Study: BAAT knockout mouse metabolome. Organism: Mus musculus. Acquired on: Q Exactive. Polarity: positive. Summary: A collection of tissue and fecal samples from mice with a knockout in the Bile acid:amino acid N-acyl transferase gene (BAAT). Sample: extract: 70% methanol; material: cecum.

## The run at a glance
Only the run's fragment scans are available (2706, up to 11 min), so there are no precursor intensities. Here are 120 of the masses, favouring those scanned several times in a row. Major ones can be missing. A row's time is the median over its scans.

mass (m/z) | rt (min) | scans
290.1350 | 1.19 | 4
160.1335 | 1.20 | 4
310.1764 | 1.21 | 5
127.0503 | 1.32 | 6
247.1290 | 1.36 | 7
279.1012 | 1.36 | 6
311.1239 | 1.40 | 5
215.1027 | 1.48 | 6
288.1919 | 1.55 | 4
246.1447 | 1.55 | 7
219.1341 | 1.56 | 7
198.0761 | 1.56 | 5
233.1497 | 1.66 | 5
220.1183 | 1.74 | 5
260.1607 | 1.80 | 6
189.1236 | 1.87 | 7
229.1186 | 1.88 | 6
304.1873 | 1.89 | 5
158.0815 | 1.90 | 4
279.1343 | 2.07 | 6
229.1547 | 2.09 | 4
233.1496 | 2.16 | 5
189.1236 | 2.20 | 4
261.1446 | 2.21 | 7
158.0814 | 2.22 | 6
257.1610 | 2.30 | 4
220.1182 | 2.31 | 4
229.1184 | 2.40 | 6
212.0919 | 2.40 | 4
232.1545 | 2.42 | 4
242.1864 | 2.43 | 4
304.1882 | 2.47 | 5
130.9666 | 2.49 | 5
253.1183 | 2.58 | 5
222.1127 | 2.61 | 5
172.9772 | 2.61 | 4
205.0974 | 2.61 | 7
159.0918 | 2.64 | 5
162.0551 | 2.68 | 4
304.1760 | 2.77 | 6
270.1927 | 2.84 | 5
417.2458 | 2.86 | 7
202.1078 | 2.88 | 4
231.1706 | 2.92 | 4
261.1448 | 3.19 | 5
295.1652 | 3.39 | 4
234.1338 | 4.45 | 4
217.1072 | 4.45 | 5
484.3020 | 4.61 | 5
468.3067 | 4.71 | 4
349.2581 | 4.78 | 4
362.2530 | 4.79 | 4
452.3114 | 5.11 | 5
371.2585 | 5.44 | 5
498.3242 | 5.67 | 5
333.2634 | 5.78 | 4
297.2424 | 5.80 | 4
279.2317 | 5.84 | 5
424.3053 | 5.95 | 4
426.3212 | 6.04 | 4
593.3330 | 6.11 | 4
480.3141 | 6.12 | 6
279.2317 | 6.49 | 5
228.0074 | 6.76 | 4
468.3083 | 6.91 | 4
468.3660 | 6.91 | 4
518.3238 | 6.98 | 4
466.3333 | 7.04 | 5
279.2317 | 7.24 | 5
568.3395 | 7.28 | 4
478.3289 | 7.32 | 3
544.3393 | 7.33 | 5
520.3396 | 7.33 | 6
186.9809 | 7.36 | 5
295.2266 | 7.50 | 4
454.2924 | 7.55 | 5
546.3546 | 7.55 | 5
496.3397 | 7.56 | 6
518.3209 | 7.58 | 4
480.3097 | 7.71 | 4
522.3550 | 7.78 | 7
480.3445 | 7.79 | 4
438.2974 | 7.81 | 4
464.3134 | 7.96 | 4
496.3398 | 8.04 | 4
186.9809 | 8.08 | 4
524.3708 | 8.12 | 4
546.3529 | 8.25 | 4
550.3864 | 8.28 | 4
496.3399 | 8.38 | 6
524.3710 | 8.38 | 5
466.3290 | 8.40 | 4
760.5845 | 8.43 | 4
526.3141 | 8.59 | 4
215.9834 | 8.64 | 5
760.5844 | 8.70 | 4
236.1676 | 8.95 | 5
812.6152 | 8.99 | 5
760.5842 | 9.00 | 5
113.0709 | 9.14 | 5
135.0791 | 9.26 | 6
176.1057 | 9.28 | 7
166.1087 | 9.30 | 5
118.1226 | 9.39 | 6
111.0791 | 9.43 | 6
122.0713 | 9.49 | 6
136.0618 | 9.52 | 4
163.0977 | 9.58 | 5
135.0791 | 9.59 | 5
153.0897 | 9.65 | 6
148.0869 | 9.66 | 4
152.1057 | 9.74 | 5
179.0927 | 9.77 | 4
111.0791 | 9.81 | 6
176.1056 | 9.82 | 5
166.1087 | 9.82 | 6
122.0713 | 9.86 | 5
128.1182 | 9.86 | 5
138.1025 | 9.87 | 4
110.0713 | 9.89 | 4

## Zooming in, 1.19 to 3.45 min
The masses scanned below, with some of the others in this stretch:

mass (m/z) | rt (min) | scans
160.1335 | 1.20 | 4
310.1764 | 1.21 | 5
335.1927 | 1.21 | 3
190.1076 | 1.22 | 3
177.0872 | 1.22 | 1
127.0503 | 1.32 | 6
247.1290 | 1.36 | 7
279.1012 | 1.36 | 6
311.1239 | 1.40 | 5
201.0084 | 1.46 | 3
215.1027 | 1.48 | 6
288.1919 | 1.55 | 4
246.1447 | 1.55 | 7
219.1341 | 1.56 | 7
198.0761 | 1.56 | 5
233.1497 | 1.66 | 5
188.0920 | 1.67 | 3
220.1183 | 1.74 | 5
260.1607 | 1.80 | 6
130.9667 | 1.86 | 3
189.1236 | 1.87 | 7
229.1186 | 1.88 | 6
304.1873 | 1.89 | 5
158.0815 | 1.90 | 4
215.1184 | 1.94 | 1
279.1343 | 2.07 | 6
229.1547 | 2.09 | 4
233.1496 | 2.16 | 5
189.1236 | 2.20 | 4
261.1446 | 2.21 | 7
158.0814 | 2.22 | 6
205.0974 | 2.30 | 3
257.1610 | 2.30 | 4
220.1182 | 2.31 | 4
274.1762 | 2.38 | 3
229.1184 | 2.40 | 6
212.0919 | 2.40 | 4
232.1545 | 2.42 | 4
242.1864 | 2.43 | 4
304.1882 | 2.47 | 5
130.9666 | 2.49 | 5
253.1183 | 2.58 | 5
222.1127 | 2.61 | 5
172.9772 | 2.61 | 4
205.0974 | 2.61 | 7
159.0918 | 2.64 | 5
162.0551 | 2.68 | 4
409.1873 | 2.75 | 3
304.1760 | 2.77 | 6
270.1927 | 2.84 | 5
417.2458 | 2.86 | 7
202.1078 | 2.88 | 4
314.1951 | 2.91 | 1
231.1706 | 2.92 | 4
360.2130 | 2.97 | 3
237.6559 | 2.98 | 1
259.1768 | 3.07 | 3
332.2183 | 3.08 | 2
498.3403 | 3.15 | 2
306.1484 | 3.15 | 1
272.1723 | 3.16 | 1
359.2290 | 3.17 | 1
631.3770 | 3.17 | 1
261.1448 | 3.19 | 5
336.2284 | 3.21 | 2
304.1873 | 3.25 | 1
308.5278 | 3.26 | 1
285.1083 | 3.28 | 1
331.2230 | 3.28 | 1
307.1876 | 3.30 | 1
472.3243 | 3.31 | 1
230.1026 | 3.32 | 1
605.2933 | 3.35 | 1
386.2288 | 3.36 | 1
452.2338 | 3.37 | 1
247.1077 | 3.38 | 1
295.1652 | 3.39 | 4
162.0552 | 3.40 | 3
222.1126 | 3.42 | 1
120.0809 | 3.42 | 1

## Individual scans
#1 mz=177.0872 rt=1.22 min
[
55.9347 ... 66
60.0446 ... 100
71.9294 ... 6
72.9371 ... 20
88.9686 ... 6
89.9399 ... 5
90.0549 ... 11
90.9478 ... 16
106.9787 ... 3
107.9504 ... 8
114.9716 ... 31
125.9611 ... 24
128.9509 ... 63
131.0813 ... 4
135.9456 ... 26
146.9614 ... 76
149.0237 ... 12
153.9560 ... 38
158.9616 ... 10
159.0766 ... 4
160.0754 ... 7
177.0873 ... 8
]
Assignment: Composition C6H13N2O4+; not identified further. Possibly formed in the source. Some main peaks are unassigned, so the spectrum may be mixed.

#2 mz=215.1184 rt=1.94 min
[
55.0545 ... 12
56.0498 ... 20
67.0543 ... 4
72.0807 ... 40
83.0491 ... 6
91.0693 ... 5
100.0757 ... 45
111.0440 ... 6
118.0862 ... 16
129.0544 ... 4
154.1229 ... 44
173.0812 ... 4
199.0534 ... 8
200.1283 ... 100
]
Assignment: Composition C13H15N2O+; not identified further. This scan alone may not settle the call. Some main peaks are unassigned, so the spectrum may be mixed.

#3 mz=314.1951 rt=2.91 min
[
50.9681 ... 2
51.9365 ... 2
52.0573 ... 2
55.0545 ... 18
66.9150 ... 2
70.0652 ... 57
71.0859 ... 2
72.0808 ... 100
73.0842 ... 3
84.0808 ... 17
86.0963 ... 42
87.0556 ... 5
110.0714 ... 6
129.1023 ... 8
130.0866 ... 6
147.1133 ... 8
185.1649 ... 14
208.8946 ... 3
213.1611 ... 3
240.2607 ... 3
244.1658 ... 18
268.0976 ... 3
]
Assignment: Best ion formula, uncertain: C16H28NO5+. The call may need more than this one scan. Estimated probability 0.56.
Peak assignments:
55.0545 C4H7+

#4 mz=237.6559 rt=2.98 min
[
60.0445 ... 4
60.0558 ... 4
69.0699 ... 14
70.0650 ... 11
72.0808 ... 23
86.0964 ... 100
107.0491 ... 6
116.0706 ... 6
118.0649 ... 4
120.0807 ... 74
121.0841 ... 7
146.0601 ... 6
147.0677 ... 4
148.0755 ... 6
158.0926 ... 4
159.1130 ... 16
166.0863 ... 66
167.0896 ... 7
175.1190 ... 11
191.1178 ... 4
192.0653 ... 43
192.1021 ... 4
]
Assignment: Unassigned.

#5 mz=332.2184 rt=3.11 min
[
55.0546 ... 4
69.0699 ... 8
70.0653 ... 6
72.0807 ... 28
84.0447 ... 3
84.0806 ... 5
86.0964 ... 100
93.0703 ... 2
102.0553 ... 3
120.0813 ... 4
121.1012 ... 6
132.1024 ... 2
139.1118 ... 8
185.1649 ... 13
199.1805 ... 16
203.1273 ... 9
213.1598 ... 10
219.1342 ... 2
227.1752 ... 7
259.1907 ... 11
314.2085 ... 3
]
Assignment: Likely formula C15H29N3O5 ([M+H]+, ion C15H30N3O5+). Estimated probability 0.99.
Peak assignments:
259.1907 C14H27O4+
227.1752 C12H23N2O2+
213.1598 C11H21N2O2+
203.1273 C10H19O4+
199.1805 C11H23N2O+
185.1649 C10H21N2O+
139.1118 C9H15O+
121.1012 C9H13+
86.0964 C5H12N+
84.0806 C5H10N+
72.0807 C4H10N+
70.0653 C4H8N+
69.0699 C5H9+
55.0546 C4H7+
Structure candidates for C15H29N3O5 [M+H]+, most likely first:
Leu-Val-Thr, CC(C)CC(N)C(=O)NC(C(=O)NC(C(=O)O)C(C)O)C(C)C (12%)
Ile-Val-Thr, CCC(C)C(N)C(=O)NC(C(=O)NC(C(=O)O)C(C)O)C(C)C (8%)
something else (80%)

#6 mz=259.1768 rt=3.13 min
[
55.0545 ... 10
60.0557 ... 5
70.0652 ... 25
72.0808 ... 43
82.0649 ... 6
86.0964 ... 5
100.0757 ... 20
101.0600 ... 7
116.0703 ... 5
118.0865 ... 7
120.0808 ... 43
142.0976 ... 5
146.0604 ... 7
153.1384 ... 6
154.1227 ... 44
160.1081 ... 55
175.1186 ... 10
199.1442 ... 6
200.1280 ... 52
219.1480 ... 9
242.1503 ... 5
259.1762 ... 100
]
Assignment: Likely formula C11H22N4O3 ([M+H]+, ion C11H23N4O3+). Estimated probability 0.94. Class: Carboxylic acids and derivatives.
Peak assignments:
259.1762 precursor
242.1503 C11H20N3O3+
200.1280 C10H18NO3+
199.1442 C10H19N2O2+
175.1186 C6H15N4O2+
160.1081 C6H14N3O2+
154.1227 C9H16NO+
153.1384 C9H17N2+
142.0976 C6H12N3O+
120.0808 C8H10N+
118.0865 C5H12NO2+
116.0703 C5H10NO2+
101.0600 C5H9O2+
100.0757 C5H10NO+
86.0964 C5H12N+
82.0649 C5H8N+
72.0808 C4H10N+
70.0652 C4H8N+
55.0545 C4H7+
Structure candidates for C11H22N4O3 [M+H]+, most likely first:
CC(C)C(NC(=O)CCCCNC(=N)N)C(=O)O (in silico) (18%)
5-[5-(diaminomethylideneamino)pentanoylamino]pentanoic acid, NC(N)=NCCCCC(=O)NCCCCC(=O)O (4%)
something else (78%)

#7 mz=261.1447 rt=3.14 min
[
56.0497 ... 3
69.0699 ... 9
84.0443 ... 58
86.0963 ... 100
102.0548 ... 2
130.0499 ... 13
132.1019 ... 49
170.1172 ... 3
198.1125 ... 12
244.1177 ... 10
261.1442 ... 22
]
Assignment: Putatively gamma-Glutamylleucine (C11H20N2O5, [M+H]+): CC(C)CC(NC(=O)CCC(N)C(=O)O)C(=O)O Isomers are not excluded.
Peak assignments:
261.1442 precursor
244.1177 C11H18NO5+
198.1125 C10H16NO3+
170.1172 C9H16NO2+
132.1019 C6H14NO2+
130.0499 C5H8NO3+
102.0548 C4H8NO2+
86.0963 C5H12N+
84.0443 C4H6NO+
56.0497 C3H6N+

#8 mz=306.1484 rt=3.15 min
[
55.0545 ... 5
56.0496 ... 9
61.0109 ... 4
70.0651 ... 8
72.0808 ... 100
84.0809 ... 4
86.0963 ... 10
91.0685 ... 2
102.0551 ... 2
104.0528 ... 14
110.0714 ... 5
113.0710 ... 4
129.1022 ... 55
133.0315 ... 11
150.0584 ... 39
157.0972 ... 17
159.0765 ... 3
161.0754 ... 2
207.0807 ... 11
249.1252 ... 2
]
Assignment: Likely formula C12H23N3O4S ([M+H]+, ion C12H24N3O4S+). Estimated probability 1.00.
Peak assignments:
207.0807 C7H15N2O3S+
157.0972 C7H13N2O2+
150.0584 C5H12NO2S+
133.0315 C5H9O2S+
129.1022 C6H13N2O+
110.0714 C5H8N3+
104.0528 C4H10NS+
86.0963 C5H12N+
72.0808 C4H10N+
70.0651 C4H8N+
61.0109 C2H5S+
56.0496 C3H6N+
55.0545 C4H7+
Structure candidates for C12H23N3O4S [M+H]+, most likely first:
Val-Gly-Met, CSCCC(NC(=O)CNC(=O)C(N)C(C)C)C(=O)O (23%)
Gly-Val-Met, CSCCC(NC(=O)C(NC(=O)CN)C(C)C)C(=O)O (10%)
something else (67%)

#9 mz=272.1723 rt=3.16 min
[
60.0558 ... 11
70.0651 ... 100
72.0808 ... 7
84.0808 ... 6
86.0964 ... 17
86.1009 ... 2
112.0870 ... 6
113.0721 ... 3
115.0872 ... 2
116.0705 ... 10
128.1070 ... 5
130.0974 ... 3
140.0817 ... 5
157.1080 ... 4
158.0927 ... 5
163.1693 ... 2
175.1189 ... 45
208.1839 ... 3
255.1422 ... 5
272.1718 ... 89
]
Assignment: Likely formula C11H21N5O3 ([M+H]+, ion C11H22N5O3+). Estimated probability 0.96.
Peak assignments:
272.1718 precursor
175.1189 C6H15N4O2+
158.0927 C6H12N3O2+
140.0817 C6H10N3O+
128.1070 C7H14NO+
116.0705 C5H10NO2+
112.0870 C5H10N3+
86.0964 C5H12N+
84.0808 C5H10N+
72.0808 C4H10N+
70.0651 C4H8N+
Structure candidates for C11H21N5O3 [M+H]+, most likely first:
NC(N)=NCCCC(N)C(=O)N1CCCC1C(=O)O (40%)
Prolylarginine, N=C(N)NCCCC(NC(=O)C1CCCN1)C(=O)O (7%)
something else (53%)

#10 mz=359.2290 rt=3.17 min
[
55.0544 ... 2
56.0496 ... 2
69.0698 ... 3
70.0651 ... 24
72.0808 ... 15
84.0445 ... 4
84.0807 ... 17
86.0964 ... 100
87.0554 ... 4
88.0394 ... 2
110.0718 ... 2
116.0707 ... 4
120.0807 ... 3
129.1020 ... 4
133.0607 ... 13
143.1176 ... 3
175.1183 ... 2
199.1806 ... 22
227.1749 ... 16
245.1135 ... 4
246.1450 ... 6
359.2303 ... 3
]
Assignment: Likely formula C16H30N4O5 ([M+H]+, ion C16H31N4O5+). Estimated probability 0.94.
Peak assignments:
359.2303 precursor
246.1450 C10H20N3O4+
227.1749 C12H23N2O2+
199.1806 C11H23N2O+
133.0607 C4H9N2O3+
129.1020 C6H13N2O+
86.0964 C5H12N+
84.0807 C5H10N+
84.0445 C4H6NO+
72.0808 C4H10N+
70.0651 C4H8N+

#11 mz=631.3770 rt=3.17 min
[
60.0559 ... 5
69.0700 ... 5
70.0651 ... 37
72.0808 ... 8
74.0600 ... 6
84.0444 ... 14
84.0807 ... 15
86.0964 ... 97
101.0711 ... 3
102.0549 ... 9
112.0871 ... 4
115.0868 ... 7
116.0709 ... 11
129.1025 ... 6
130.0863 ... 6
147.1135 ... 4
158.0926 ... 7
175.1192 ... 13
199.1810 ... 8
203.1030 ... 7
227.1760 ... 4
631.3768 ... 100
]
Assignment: Composition C27H51N8O9+; not identified further. Estimated probability 0.94.
Peak assignments:
631.3768 precursor
203.1030 C8H15N2O4+
199.1810 C11H23N2O+
175.1192 C6H15N4O2+
158.0926 C6H12N3O2+
130.0863 C6H12NO2+
129.1025 C6H13N2O+
116.0709 C5H10NO2+
115.0868 C5H11N2O+
112.0871 C5H10N3+
102.0549 C4H8NO2+
86.0964 C5H12N+
84.0807 C5H10N+
84.0444 C4H6NO+
74.0600 C3H8NO+
72.0808 C4H10N+
70.0651 C4H8N+
69.0700 C5H9+

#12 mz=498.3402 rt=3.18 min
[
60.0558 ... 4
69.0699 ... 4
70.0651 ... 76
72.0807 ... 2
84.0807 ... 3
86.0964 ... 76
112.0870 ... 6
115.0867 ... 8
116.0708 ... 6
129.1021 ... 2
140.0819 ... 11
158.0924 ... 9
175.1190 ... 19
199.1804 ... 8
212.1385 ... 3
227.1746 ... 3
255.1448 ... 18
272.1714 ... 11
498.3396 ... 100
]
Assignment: Composition C23H44N7O5+; not identified further. Estimated probability 1.00. Class: Polypeptides.
Peak assignments:
498.3396 precursor
272.1714 C11H22N5O3+
255.1448 C11H19N4O3+
199.1804 C11H23N2O+
175.1190 C6H15N4O2+
158.0924 C6H12N3O2+
140.0819 C6H10N3O+
116.0708 C5H10NO2+
115.0867 C5H11N2O+
112.0870 C5H10N3+
86.0964 C5H12N+
84.0807 C5H10N+
70.0651 C4H8N+
69.0699 C5H9+

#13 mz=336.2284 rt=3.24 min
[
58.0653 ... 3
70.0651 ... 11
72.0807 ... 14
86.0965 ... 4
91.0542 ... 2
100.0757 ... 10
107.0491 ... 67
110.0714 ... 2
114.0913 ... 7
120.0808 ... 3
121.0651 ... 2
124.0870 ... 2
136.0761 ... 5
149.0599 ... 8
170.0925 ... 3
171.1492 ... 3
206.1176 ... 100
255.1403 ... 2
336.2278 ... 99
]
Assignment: Likely formula C18H29N3O3 ([M+H]+, ion C18H30N3O3+). Estimated probability 0.97.
Peak assignments:
336.2278 precursor
206.1176 C12H16NO2+
149.0599 C9H9O2+
136.0761 C8H10NO+
114.0913 C6H12NO+
107.0491 C7H7O+
100.0757 C5H10NO+
86.0965 C5H12N+
72.0807 C4H10N+
70.0651 C4H8N+
Structure candidates for C18H29N3O3 [M+H]+, most likely first:
CC(=O)NCCCCNCCCNC(=O)CCc1ccc(O)cc1 (in silico) (20%)
CC(=O)NCCCNCCCCNC(=O)CCc1ccc(O)cc1 (in silico) (3%)
something else (77%)

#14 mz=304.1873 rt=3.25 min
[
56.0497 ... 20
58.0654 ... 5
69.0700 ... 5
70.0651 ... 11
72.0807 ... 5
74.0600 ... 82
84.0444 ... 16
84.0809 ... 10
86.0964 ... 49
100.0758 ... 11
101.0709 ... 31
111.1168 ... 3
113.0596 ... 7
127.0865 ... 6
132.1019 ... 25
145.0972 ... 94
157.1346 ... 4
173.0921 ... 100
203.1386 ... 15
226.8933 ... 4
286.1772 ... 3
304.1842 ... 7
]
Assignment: Likely formula C13H25N3O5 ([M+H]+, ion C13H26N3O5+). Estimated probability 0.99. Class: Polypeptides.
Peak assignments:
304.1842 precursor
203.1386 C9H19N2O3+
173.0921 C7H13N2O3+
145.0972 C6H13N2O2+
132.1019 C6H14NO2+
127.0865 C6H11N2O+
113.0596 C6H9O2+
101.0709 C4H9N2O+
100.0758 C5H10NO+
86.0964 C5H12N+
84.0809 C5H10N+
84.0444 C4H6NO+
74.0600 C3H8NO+
72.0807 C4H10N+
70.0651 C4H8N+
69.0700 C5H9+
58.0654 C3H8N+
56.0497 C3H6N+
Structure candidates for C13H25N3O5 [M+H]+, most likely first:
Thr-Ala-Ile, CCC(C)C(NC(=O)C(C)NC(=O)C(N)C(C)O)C(=O)O (26%)
Thr-Ala-Leu, CC(C)CC(NC(=O)C(C)NC(=O)C(N)C(C)O)C(=O)O (9%)
something else (65%)

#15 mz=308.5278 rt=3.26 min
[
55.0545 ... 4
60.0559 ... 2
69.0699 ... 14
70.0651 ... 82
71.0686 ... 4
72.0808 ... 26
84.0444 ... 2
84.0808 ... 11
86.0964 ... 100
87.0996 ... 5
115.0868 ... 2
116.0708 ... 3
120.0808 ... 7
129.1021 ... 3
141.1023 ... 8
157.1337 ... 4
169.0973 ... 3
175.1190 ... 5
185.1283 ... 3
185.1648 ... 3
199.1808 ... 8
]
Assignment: Small ions: 86.0964 C5H12N+, 84.0808 C5H10N+, 72.0808 C4H10N+, 70.0651 C4H8N+, 69.0699 C5H9+. Commonly read as 86.0964 (leucine or isoleucine immonium), 70.0651 (proline immonium), though other structures fit.

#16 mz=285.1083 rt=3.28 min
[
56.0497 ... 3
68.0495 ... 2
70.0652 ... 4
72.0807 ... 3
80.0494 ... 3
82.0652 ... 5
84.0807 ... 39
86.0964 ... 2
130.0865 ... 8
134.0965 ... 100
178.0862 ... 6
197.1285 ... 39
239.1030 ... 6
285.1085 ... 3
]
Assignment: Best formula C12H16N2O6 as [M+H]+; not identified further.
Peak assignments:
285.1085 precursor
239.1030 C11H15N2O4+
197.1285 C10H17N2O2+
178.0862 C10H12NO2+
134.0965 C9H12N+
130.0865 C6H12NO2+
84.0807 C5H10N+
82.0652 C5H8N+
70.0652 C4H8N+

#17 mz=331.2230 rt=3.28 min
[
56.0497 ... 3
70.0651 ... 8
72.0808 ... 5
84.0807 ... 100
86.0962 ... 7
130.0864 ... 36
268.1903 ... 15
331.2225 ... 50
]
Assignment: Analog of Lys-C8:0 (CCCCCCCC(=O)NC(CCCCN)C(=O)O); mass difference +58.0055, +C2H2O2. Likely C16H30N2O5, observed as [M+H]+. The formula is firmer than the structure.
Peak assignments:
331.2225 precursor
268.1903 C15H26NO3+
130.0864 C6H12NO2+
86.0962 C5H12N+
84.0807 C5H10N+
72.0808 C4H10N+
70.0651 C4H8N+

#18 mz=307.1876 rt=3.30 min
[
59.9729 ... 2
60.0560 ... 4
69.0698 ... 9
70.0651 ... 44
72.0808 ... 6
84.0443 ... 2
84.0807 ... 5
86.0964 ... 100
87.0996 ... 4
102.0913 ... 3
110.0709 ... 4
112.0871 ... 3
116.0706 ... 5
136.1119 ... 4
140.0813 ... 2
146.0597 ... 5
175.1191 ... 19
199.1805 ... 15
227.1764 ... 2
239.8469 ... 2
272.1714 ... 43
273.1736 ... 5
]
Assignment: Small ions: 116.0706 C5H10NO2+, 86.0964 C5H12N+, 84.0807 C5H10N+, 72.0808 C4H10N+, 70.0651 C4H8N+, 69.0698 C5H9+. Commonly read as 86.0964 (leucine or isoleucine immonium), 70.0651 (proline immonium), though other structures fit.

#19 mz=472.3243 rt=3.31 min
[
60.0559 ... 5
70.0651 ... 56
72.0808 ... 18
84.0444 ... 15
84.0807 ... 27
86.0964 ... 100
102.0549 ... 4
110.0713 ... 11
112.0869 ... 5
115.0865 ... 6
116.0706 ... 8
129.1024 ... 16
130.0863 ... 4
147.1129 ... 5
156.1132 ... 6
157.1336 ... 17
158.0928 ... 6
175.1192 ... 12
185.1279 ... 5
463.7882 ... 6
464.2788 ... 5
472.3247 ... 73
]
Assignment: Likely formula C21H41N7O5 ([M+H]+, ion C21H42N7O5+). Estimated probability 0.94.
Peak assignments:
472.3247 precursor
185.1279 C9H17N2O2+
175.1192 C6H15N4O2+
158.0928 C6H12N3O2+
157.1336 C8H17N2O+
156.1132 C7H14N3O+
147.1129 C6H15N2O2+
130.0863 C6H12NO2+
129.1024 C6H13N2O+
116.0706 C5H10NO2+
115.0865 C5H11N2O+
112.0869 C5H10N3+
110.0713 C5H8N3+
102.0549 C4H8NO2+
86.0964 C5H12N+
84.0807 C5H10N+
84.0444 C4H6NO+
72.0808 C4H10N+
70.0651 C4H8N+

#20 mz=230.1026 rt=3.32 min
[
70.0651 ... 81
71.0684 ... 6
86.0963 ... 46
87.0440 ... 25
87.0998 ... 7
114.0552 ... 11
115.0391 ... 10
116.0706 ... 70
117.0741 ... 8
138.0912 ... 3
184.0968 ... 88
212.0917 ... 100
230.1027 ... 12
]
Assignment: Likely formula C10H15NO5 ([M+H]+, ion C10H16NO5+). Estimated probability 0.98. Class: Carboxylic acids and derivatives.
Peak assignments:
230.1027 precursor
212.0917 C10H14NO4+
184.0968 C9H14NO3+
116.0706 C5H10NO2+
115.0391 C5H7O3+
114.0552 C5H8NO2+
87.0440 C4H7O2+
86.0963 C5H12N+
70.0651 C4H8N+
Structure candidates for C10H15NO5 [M+H]+, most likely first:
1-(4-carboxybutanoyl)pyrrolidine-2-carboxylic acid, O=C(O)CCCC(=O)N1CCCC1C(=O)O (16%)
CC(CC(=O)O)C(=O)N1CCCC1C(=O)O (16%)
1-[(3R)-3-carboxybutanoyl]pyrrolidine-2-carboxylic acid, CC(CC(=O)N1CCCC1C(=O)O)C(=O)O (16%)
something else (52%)

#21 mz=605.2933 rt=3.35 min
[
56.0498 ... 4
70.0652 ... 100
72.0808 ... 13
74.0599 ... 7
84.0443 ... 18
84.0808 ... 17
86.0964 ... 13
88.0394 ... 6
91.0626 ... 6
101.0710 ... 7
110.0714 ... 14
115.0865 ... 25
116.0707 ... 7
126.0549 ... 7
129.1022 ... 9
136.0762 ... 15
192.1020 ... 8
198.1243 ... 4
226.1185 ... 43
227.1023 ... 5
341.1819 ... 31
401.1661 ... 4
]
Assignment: Likely formula C28H40N6O9 ([M+H]+, ion C28H41N6O9+). Estimated probability 0.97. Class: Polypeptides.
Peak assignments:
401.1661 C16H25N4O8+
227.1023 C10H15N2O4+
226.1185 C10H16N3O3+
192.1020 C11H14NO2+
136.0762 C8H10NO+
129.1022 C6H13N2O+
126.0549 C6H8NO2+
116.0707 C5H10NO2+
115.0865 C5H11N2O+
110.0714 C5H8N3+
101.0710 C4H9N2O+
88.0394 C3H6NO2+
86.0964 C5H12N+
84.0808 C5H10N+
84.0443 C4H6NO+
74.0599 C3H8NO+
72.0808 C4H10N+
70.0652 C4H8N+
Structure candidates for C28H40N6O9 [M+H]+, most likely first:
CC(O)C(N)C(=O)NC(Cc1ccc(O)cc1)C(=O)N1CCCC1C(=O)NC(CCC(N)=O)C(=O)N1CCCC1C(=O)O (in silico) (8%)
CC(O)C(NC(=O)C(N)Cc1ccc(O)cc1)C(=O)N1CCCC1C(=O)NC(CCC(N)=O)C(=O)N1CCCC1C(=O)O (in silico) (4%)
something else (88%)

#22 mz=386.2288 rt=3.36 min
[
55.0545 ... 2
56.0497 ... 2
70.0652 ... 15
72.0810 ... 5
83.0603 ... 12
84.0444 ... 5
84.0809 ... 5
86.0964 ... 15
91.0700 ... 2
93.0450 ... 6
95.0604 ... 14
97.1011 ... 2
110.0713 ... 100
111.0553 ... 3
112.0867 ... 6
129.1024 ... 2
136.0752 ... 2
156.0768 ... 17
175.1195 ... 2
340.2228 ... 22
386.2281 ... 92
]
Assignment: Best ion formula, uncertain: C18H32N3O6+. Estimated probability 0.89.
Peak assignments:
386.2281 precursor
340.2228 C17H30N3O4+
156.0768 C6H10N3O2+
112.0867 C5H10N3+
110.0713 C5H8N3+
95.0604 C5H7N2+
93.0450 C5H5N2+
86.0964 C5H12N+
84.0809 C5H10N+
84.0444 C4H6NO+
83.0603 C4H7N2+
72.0810 C4H10N+
70.0652 C4H8N+

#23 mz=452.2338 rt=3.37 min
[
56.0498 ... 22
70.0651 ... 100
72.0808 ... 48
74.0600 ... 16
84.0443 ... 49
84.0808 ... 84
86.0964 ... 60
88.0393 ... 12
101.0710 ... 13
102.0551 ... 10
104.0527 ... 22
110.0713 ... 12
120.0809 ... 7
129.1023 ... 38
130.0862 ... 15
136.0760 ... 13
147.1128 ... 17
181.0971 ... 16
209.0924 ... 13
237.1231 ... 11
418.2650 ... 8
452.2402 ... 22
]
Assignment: Small ions: 147.1128 C6H15N2O2+, 136.0760 C8H10NO+, 130.0862 C6H12NO2+, 129.1023 C6H13N2O+, 120.0809 C8H10N+, 110.0713 C5H8N3+, 102.0551 C4H8NO2+, 101.0710 C4H9N2O+, 88.0393 C3H6NO2+, 86.0964 C5H12N+, 84.0808 C5H10N+, 84.0443 C4H6NO+, 74.0600 C3H8NO+, 72.0808 C4H10N+, 70.0651 C4H8N+, 56.0498 C3H6N+. Commonly read as 86.0964 (leucine or isoleucine immonium), 84.0808 (lysine or pipecolate immonium), 84.0443 (glutamate or glutamine fragment), though other structures fit.

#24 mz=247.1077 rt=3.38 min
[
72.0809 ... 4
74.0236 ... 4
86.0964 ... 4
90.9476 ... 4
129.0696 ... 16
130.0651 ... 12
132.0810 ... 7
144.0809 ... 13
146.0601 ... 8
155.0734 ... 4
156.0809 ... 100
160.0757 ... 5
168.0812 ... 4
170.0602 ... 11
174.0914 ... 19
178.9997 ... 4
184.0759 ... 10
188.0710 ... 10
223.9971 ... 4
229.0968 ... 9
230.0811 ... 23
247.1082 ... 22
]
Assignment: Likely formula C13H14N2O3 ([M+H]+, ion C13H15N2O3+). Estimated probability 0.93.
Peak assignments:
247.1082 precursor
230.0811 C13H12NO3+
229.0968 C13H13N2O2+
188.0710 C11H10NO2+
184.0759 C12H10NO+
174.0914 C11H12NO+
170.0602 C11H8NO+
160.0757 C10H10NO+
156.0809 C11H10N+
146.0601 C9H8NO+
144.0809 C10H10N+
132.0810 C9H10N+
130.0651 C9H8N+
129.0696 C10H9+
74.0236 C2H4NO2+
72.0809 C4H10N+
Structure candidates for C13H14N2O3 [M+H]+, most likely first:
O=C(O)C1Cc2c([nH]c3ccccc23)C(CO)N1 (43%)
2-amino-5-(1H-indol-3-yl)-4-oxopentanoic acid, NC(CC(=O)Cc1c[nH]c2ccccc12)C(=O)O (4%)
something else (53%)

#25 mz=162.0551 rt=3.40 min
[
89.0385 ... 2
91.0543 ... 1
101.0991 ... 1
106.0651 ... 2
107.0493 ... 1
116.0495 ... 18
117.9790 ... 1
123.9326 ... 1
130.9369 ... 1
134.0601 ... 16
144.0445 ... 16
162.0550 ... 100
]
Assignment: Likely formula C9H7NO2 ([M+H]+, ion C9H8NO2+). Estimated probability 0.96.
Peak assignments:
162.0550 precursor
144.0445 C9H6NO+
134.0601 C8H8NO+
116.0495 C8H6N+
107.0493 C7H7O+
106.0651 C7H8N+
91.0543 C7H7+
89.0385 C7H5+
Structure candidates for C9H7NO2 [M+H]+, most likely first:
Quinoline-4,8-diol, Oc1ccnc2c(O)cccc12 (6%)
quinoline-2,6-diol, Oc1ccc2nc(O)ccc2c1 (5%)
1,5-isoquinolinediol, O=c1[nH]ccc2c(O)cccc12 (4%)
4,6-Dihydroxyquinoline, O=c1cc[nH]c2ccc(O)cc12 (4%)
something else (81%)

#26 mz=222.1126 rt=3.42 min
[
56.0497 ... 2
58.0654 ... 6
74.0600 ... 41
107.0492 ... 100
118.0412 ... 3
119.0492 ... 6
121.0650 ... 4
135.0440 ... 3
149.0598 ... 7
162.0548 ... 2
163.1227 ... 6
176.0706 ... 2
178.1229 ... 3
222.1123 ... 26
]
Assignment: Likely formula C12H15NO3 ([M+H]+, ion C12H16NO3+). Estimated probability 0.78.
Peak assignments:
222.1123 precursor
149.0598 C9H9O2+
121.0650 C8H9O+
119.0492 C8H7O+
107.0492 C7H7O+
74.0600 C3H8NO+
58.0654 C3H8N+

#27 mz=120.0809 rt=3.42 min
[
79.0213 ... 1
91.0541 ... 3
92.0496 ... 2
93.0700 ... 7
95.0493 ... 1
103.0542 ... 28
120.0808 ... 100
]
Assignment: Composition C8H10N+; not identified further. Estimated probability 1.00.
Peak assignments:
120.0808 precursor
103.0542 C8H7+
93.0700 C7H9+
92.0496 C6H6N+
91.0541 C7H7+

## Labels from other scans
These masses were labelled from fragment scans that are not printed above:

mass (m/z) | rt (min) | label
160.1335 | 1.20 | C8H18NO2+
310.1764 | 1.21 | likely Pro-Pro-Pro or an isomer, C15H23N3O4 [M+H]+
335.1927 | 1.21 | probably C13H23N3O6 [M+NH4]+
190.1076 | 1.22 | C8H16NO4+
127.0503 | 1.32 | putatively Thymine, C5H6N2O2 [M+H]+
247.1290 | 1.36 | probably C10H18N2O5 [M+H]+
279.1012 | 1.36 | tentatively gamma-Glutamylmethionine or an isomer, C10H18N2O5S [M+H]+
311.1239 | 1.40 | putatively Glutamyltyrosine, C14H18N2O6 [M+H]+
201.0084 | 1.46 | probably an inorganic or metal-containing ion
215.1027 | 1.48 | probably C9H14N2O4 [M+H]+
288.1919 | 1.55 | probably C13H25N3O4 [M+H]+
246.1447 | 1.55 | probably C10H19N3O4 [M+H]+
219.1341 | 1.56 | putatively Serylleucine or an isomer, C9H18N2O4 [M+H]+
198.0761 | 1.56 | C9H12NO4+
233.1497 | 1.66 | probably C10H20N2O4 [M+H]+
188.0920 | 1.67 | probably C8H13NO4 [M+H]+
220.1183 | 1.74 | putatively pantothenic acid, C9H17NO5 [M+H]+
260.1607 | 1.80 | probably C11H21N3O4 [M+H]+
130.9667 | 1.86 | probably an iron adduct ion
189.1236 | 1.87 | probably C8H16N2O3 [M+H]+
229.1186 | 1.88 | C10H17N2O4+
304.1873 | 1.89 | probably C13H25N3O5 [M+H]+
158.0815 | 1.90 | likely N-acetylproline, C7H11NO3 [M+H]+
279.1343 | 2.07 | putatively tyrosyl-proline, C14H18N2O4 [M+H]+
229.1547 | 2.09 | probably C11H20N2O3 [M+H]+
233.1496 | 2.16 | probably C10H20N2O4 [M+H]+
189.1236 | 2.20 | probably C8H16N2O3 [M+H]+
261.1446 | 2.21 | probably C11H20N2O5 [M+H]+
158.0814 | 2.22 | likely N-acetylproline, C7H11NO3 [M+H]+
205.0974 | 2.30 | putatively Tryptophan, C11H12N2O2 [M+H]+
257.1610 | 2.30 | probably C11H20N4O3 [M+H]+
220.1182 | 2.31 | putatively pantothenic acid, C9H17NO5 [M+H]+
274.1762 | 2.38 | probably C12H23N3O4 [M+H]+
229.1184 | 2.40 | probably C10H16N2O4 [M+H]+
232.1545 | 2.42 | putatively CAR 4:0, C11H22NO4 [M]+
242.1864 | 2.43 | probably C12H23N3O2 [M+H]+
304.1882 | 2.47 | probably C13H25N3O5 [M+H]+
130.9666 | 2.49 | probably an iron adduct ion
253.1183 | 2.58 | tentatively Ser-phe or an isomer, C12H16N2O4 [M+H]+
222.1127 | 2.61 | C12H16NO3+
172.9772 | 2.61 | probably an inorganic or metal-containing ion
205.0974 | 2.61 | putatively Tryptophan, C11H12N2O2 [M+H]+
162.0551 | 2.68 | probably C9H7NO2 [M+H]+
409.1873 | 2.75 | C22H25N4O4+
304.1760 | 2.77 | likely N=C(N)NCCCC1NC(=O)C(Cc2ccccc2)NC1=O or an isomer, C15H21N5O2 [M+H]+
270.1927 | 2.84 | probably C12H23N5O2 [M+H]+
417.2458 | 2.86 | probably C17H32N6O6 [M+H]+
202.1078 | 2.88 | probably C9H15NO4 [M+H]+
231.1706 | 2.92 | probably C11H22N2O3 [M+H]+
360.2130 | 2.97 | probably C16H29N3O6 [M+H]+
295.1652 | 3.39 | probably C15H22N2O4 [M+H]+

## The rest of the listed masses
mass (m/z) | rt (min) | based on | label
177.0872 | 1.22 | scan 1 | probably C6H13N2O4+ (the spectrum may be mixed)
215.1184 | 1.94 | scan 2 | probably C13H15N2O+ (the spectrum may be mixed)
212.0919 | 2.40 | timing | probably [M+H-NH3]+ of the molecule that gives 229.1184 (C10H16N2O4)
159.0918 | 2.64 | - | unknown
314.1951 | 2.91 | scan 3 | tentatively C16H28NO5+
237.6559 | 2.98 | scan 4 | unknown
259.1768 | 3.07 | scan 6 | probably C11H22N4O3 [M+H]+
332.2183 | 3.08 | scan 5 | probably C15H29N3O5 [M+H]+
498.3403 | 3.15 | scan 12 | C23H44N7O5+
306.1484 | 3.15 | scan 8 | probably C12H23N3O4S [M+H]+
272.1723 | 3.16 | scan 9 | probably C11H21N5O3 [M+H]+
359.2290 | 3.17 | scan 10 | probably C16H30N4O5 [M+H]+
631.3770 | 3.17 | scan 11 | C27H51N8O9+
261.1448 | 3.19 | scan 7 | putatively gamma-Glutamylleucine or an isomer, C11H20N2O5 [M+H]+
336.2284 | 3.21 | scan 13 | probably C18H29N3O3 [M+H]+
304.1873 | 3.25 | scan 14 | probably C13H25N3O5 [M+H]+
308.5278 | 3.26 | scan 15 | unknown
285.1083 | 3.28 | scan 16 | probably C12H16N2O6 [M+H]+
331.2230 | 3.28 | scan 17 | probably C16H30N2O5 [M+H]+
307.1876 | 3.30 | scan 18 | unknown
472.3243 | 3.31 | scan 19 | probably C21H41N7O5 [M+H]+
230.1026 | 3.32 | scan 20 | probably C10H15NO5 [M+H]+
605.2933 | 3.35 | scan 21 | probably C28H40N6O9 [M+H]+
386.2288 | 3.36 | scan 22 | tentatively C18H32N3O6+
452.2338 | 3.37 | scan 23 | unknown
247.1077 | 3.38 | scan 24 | probably C13H14N2O3 [M+H]+
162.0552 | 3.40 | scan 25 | probably C9H7NO2 [M+H]+
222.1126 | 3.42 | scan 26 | probably C12H15NO3 [M+H]+
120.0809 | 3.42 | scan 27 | C8H10N+

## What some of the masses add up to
- At 2.40 min, 2 masses probably come from one molecule, C10H16N2O4: 229.1184 [M+H]+ and 212.0919 [M+H-NH3]+.